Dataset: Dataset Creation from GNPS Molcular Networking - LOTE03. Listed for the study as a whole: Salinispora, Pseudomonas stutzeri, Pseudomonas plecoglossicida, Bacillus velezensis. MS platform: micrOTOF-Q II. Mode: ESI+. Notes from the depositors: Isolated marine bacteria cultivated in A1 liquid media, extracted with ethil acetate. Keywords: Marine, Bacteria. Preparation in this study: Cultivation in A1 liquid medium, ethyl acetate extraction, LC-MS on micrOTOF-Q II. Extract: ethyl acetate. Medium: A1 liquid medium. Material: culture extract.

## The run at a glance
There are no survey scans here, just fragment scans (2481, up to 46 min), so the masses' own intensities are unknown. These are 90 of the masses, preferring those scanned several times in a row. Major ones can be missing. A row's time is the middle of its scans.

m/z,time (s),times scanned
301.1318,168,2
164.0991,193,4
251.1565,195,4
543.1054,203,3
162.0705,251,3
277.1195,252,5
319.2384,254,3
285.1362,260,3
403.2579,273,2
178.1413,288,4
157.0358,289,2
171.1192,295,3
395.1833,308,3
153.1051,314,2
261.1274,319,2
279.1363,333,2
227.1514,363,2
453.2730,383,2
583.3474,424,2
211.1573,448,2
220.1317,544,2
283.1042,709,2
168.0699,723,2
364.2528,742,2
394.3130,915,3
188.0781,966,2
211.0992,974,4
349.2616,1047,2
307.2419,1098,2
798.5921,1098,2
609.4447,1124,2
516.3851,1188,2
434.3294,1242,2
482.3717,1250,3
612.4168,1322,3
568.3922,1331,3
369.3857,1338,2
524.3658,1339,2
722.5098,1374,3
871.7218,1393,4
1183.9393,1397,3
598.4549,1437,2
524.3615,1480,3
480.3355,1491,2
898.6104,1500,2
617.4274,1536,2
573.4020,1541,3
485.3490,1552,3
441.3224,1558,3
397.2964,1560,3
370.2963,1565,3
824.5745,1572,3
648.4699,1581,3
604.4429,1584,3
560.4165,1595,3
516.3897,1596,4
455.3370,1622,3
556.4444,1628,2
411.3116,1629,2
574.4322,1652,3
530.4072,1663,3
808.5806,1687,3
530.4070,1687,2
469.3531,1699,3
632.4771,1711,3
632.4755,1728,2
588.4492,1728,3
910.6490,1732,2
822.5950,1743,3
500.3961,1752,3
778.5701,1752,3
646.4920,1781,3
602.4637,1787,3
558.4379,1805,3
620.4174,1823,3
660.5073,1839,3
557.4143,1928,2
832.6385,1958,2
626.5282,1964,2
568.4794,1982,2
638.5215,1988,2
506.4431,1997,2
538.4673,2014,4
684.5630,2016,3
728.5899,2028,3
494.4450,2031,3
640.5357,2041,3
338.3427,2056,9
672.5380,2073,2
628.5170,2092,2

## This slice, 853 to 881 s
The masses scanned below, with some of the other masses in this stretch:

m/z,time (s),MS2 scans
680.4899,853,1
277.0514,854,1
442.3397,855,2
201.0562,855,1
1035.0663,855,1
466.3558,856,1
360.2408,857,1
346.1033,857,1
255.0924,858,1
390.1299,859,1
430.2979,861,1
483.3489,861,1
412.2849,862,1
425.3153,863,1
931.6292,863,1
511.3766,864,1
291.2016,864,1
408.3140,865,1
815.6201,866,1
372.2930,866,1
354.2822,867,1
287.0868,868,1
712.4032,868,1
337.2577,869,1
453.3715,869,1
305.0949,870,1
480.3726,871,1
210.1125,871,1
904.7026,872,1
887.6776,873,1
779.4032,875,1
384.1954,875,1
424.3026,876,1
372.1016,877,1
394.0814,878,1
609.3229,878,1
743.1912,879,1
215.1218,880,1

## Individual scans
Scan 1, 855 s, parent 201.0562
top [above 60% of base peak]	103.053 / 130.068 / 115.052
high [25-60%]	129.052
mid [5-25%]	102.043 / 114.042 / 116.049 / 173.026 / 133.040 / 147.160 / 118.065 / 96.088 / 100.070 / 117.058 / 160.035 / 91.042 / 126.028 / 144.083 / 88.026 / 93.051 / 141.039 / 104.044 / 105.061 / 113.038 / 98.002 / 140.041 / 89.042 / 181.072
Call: Precursor loses C2H4 to 173.026.

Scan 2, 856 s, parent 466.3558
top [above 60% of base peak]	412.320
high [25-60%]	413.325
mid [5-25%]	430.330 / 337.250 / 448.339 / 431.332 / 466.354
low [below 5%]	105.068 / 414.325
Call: Precursor loses 2 H2O to 430.330, 3 H2O to 412.320. Fragments: 448.339 C27H46NO4+, 430.330 C27H44NO3+, 412.320 C27H42NO2+, 337.250 C24H33O+. Likely formula C27H47NO5 ([M+H]+, ion C27H48NO5+). Confidence 0.85. Class: Steroids and steroid derivatives.
Possible structures for C27H47NO5 [M+H]+ (probability): COCCNC(=O)CCC(C)C1CCC2C3C(O)CC4CC(O)CCC4(C)C3CC(O)C12C, p=13% | CC(CCC(=O)NCCCO)C1CCC2C3C(O)CC4CC(O)CCC4(C)C3CC(O)C12C, p=10% | not listed, p=77%

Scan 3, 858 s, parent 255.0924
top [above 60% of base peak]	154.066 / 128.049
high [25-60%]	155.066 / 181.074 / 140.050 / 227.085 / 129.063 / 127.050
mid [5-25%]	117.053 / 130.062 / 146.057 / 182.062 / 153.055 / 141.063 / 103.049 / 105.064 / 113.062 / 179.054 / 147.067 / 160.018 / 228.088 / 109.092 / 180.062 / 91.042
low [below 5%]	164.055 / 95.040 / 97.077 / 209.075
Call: Likely calcium adduct ion: CaC9H17N3O3+. Confidence 0.50.

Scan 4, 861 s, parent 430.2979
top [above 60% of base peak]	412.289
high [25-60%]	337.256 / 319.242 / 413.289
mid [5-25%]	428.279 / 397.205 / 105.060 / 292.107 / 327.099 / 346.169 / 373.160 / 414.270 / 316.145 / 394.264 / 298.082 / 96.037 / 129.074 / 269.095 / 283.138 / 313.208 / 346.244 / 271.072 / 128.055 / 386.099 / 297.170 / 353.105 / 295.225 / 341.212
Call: Assigned ions: 412.289 C26H38NO3+, 337.256 C24H33O+, 319.242 C24H31+. The ion is C26H40NO4+. Confidence 0.97.

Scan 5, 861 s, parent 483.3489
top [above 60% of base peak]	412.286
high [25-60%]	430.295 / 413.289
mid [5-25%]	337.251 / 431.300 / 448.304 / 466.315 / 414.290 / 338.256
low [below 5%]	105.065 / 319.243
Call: Assigned ions: 466.315 C26H44NO6+, 448.304 C26H42NO5+, 430.295 C26H40NO4+, 412.286 C26H38NO3+, 319.243 C24H31+, 105.065 C3H9N2O2+. glycocholic acid, CC(CCC(=O)NCC(=O)O)C1CCC2C3C(O)CC4CC(O)CCC4(C)C3CC(O)C12C or a close isomer (C26H43NO6, [M+NH4]+). Confidence 1.00. Class: Steroids and steroid derivatives.
Possible structures for C26H43NO6 [M+NH4]+ (probability): glycocholic acid, CC(CCC(=O)NCC(=O)O)C1CCC2C3C(O)CC4CC(O)CCC4(C)C3CC(O)C12C, p=36% | CC(CCC(=O)NCC(=O)O)C1CCC2C3(O)CCC4CC(O)CCC4(C)C3CC(O)C12C, p=15% | glycohyocholic acid, CC(CCC(=O)NCC(=O)O)C1CCC2C3C(O)C(O)C4CC(O)CCC4(C)C3CCC12C, p=13% | CC(CCC(=O)NCC(=O)O)C1CCC2C3CC(O)C4CC(O)CCC4(C)C3CC(O)C12C, p=12% | not listed, p=24%

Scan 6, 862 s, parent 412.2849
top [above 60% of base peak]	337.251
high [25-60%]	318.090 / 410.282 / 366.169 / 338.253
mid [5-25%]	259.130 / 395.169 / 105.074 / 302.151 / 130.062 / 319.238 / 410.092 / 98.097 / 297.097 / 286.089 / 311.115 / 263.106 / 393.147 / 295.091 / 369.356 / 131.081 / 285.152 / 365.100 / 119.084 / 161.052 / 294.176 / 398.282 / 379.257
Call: Precursor loses C2H5NO2 to 337.251. Tentative composition C26H38NO3+. A better scan would help confirm this.

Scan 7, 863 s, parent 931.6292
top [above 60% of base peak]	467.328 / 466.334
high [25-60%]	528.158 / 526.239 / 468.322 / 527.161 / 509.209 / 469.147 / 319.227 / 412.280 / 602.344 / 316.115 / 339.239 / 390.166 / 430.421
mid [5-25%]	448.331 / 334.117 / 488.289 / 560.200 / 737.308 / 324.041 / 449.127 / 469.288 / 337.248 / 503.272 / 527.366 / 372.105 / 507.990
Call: The ion is C52H87N2O12+. A better scan would help confirm this. Confidence 0.98.

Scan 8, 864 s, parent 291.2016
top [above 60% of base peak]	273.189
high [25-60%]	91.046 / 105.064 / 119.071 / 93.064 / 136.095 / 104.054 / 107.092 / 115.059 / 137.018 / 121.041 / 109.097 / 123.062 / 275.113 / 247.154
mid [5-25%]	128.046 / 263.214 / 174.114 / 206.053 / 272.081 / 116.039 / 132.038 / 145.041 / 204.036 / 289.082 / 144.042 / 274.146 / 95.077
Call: Precursor loses H2O to 273.189. Fragments with one fitting formula: 105.064 C3H9N2O2+.

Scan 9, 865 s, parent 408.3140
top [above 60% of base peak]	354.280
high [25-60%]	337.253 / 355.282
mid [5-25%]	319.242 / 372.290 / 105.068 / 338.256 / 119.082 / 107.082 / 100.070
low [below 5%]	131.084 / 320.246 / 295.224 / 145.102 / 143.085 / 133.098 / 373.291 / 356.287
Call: Peaks explained: 372.290 C24H38NO2+, 354.280 C24H36NO+, 337.253 C24H33O+, 319.242 C24H31+. Likely formula C24H41NO4 ([M+H]+, ion C24H42NO4+). Confidence 0.99. Class: Steroids and steroid derivatives.
Possible structures for C24H41NO4 [M+H]+ (probability): CC(CCC(N)=O)C1CCC2C3C(O)CC4CC(O)CCC4(C)C3CC(O)C12C, p=17% | CC(CCC(N)=O)C1CCC2C3C(O)C(O)C4CC(O)CCC4(C)C3CCC12C (in silico), p=3% | not listed, p=80%

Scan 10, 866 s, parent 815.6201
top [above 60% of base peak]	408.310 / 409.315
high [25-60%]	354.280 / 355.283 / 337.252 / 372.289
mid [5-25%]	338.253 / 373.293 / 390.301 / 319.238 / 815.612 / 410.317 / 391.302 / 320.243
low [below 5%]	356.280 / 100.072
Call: Comes out with scan 9, and the two masses fit one molecule, C24H41NO4, as [M+H]+ there and [2M+H]+ here. That would make the ion C48H83N2O8+.

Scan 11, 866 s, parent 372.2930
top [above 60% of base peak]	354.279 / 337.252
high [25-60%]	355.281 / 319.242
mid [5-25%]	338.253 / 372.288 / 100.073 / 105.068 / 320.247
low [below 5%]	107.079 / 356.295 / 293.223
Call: Appears at about the same time as scan 9, and the two masses fit one molecule, C24H41NO4, as [M+H]+ there and [M+H-2H2O]+ here. That would make the ion C24H38NO2+.
Possible structures (probability): CC(CCC(N)=O)C1CCC2C3C(O)CC4CC(O)CCC4(C)C3CC(O)C12C as [M+H-2H2O]+, p=15% | CC(CCC(N)=O)C1CCC2=C3CCC4CC(O)CCC4(C)C3CC(O)C21C as [M+H-H2O]+, p=15% | CC(CCC(N)=O)C1CCC2C3C(=O)CC4CC(O)CCC4(C)C3CCC12C as [M+H-H2O]+, p=7% | not listed, p=63%

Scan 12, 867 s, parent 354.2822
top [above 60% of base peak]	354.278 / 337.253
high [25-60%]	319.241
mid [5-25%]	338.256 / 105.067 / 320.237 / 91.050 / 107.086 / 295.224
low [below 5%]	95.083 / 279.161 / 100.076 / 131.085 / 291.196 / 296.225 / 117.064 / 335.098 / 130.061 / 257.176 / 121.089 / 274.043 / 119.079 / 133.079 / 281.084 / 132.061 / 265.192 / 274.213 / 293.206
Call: Precursor loses NH3 to 337.253. Tentative composition C24H36NO+. Another ion of the same compound would help confirm this. Confidence 0.78.

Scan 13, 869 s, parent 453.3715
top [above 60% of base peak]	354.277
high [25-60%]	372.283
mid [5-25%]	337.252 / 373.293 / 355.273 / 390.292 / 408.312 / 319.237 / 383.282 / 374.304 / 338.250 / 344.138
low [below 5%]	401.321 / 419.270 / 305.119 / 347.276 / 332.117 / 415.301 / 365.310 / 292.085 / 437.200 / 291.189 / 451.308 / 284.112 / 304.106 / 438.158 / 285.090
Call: Assigned product ions: 408.312 C24H42NO4+, 355.273 C23H35N2O+, 337.252 C19H33N2O3+. Tentative composition C26H49N2O4+. Confidence 0.59.

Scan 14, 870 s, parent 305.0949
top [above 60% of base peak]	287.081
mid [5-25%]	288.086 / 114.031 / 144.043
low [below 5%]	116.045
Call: Precursor loses H2O to 287.081. Ranked ion formulas (unconfirmed): C9H23O7P2+, score 0.33.

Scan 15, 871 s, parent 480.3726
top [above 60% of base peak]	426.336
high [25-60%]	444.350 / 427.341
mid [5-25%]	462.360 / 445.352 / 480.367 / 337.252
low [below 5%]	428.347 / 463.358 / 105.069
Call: Assigned ions: 462.360 C28H48NO4+, 444.350 C28H46NO3+, 426.336 C28H44NO2+. The ion is C28H50NO5+. Confidence 0.98. Class: Steroids and steroid derivatives.

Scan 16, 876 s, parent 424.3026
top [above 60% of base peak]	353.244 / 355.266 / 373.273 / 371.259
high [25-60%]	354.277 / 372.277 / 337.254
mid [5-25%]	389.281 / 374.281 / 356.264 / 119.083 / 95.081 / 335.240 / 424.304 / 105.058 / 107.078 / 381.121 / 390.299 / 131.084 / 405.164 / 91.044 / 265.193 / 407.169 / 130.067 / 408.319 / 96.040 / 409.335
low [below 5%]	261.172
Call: Tentative composition C24H42NO5+. A better scan would help confirm this.

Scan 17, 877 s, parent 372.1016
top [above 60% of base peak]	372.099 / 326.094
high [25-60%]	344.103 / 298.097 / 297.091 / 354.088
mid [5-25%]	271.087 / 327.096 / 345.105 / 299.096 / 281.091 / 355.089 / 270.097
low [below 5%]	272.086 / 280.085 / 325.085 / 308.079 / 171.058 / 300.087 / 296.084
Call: Precursor loses H2O to 354.088, CO to 344.103, CH2O2 to 326.094. [M+H]+ of C21H13N3O4; a weak lead is O=C(O)c1cc2c([nH]c3ccc(O)cc32)c(C(=O)c2c[nH]c3ccccc23)n1 or something close to it. Confidence 0.51.
Possible structures for C21H13N3O4 [M+H]+ (probability): O=C(O)c1cc2c([nH]c3ccc(O)cc32)c(C(=O)c2c[nH]c3ccccc23)n1, p=36% | not listed, p=64%

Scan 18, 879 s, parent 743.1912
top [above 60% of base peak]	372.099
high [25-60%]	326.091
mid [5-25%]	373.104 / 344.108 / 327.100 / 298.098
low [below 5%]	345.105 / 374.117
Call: Comes out with scan 17, and together they fit one molecule, C21H13N3O4, as [M+H]+ there and [2M+H]+ here. So this ion is probably C42H27N6O8+.

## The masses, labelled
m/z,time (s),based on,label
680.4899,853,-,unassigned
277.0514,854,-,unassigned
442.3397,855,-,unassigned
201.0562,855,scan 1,unassigned
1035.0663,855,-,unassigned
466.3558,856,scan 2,probably C27H47NO5 [M+H]+
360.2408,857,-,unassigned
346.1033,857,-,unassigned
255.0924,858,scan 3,probably a calcium adduct ion
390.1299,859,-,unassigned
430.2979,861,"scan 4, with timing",probably [M+H-2H2O]+ of the molecule that gives 483.3489 (glycocholic acid or an isomer)
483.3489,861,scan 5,"glycocholic acid or an isomer, C26H43NO6 [M+NH4]+"
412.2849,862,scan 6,tentatively C26H38NO3+
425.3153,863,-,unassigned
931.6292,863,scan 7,probably C52H87N2O12+
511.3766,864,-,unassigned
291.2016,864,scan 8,unassigned
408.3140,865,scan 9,probably C24H41NO4 [M+H]+
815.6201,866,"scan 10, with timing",probably [2M+H]+ of the molecule that gives 408.3140 (C24H41NO4)
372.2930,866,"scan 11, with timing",probably [M+H-2H2O]+ of the molecule that gives 408.3140 (C24H41NO4)
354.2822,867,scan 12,tentatively C24H36NO+
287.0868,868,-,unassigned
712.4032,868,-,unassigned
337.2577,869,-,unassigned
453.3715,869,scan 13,tentatively C26H49N2O4+
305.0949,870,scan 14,unassigned
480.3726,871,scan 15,C28H50NO5+
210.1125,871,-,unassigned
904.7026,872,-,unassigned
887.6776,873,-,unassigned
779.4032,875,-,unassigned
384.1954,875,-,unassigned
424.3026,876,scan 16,tentatively C24H42NO5+
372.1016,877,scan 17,"tentatively O=C(O)c1cc2c([nH]c3ccc(O)cc32)c(C(=O)c2c[nH]c3ccccc23)n1 or an isomer, C21H13N3O4 [M+H]+"
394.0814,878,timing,probably [M+Na]+ of the molecule that gives 372.1016 (C21H13N3O4)
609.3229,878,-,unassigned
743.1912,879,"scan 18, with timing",probably [2M+H]+ of the molecule that gives 372.1016 (C21H13N3O4)
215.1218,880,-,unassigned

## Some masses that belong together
- At 861 s, 2 masses probably come from one molecule, glycocholic acid or an isomer (C26H43NO6): 483.3489 [M+NH4]+ and 430.2979 [M+H-2H2O]+.
- At 865 s, 3 masses probably come from one molecule, C24H41NO4: 408.3140 [M+H]+, 372.2930 [M+H-2H2O]+ and 815.6201 [2M+H]+.
- At 877 s, 3 masses probably come from one molecule, tentatively O=C(O)c1cc2c([nH]c3ccc(O)cc32)c(C(=O)c2c[nH]c3ccccc23)n1 or an isomer (C21H13N3O4): 372.1016 [M+H]+, 394.0814 [M+Na]+ and 743.1912 [2M+H]+.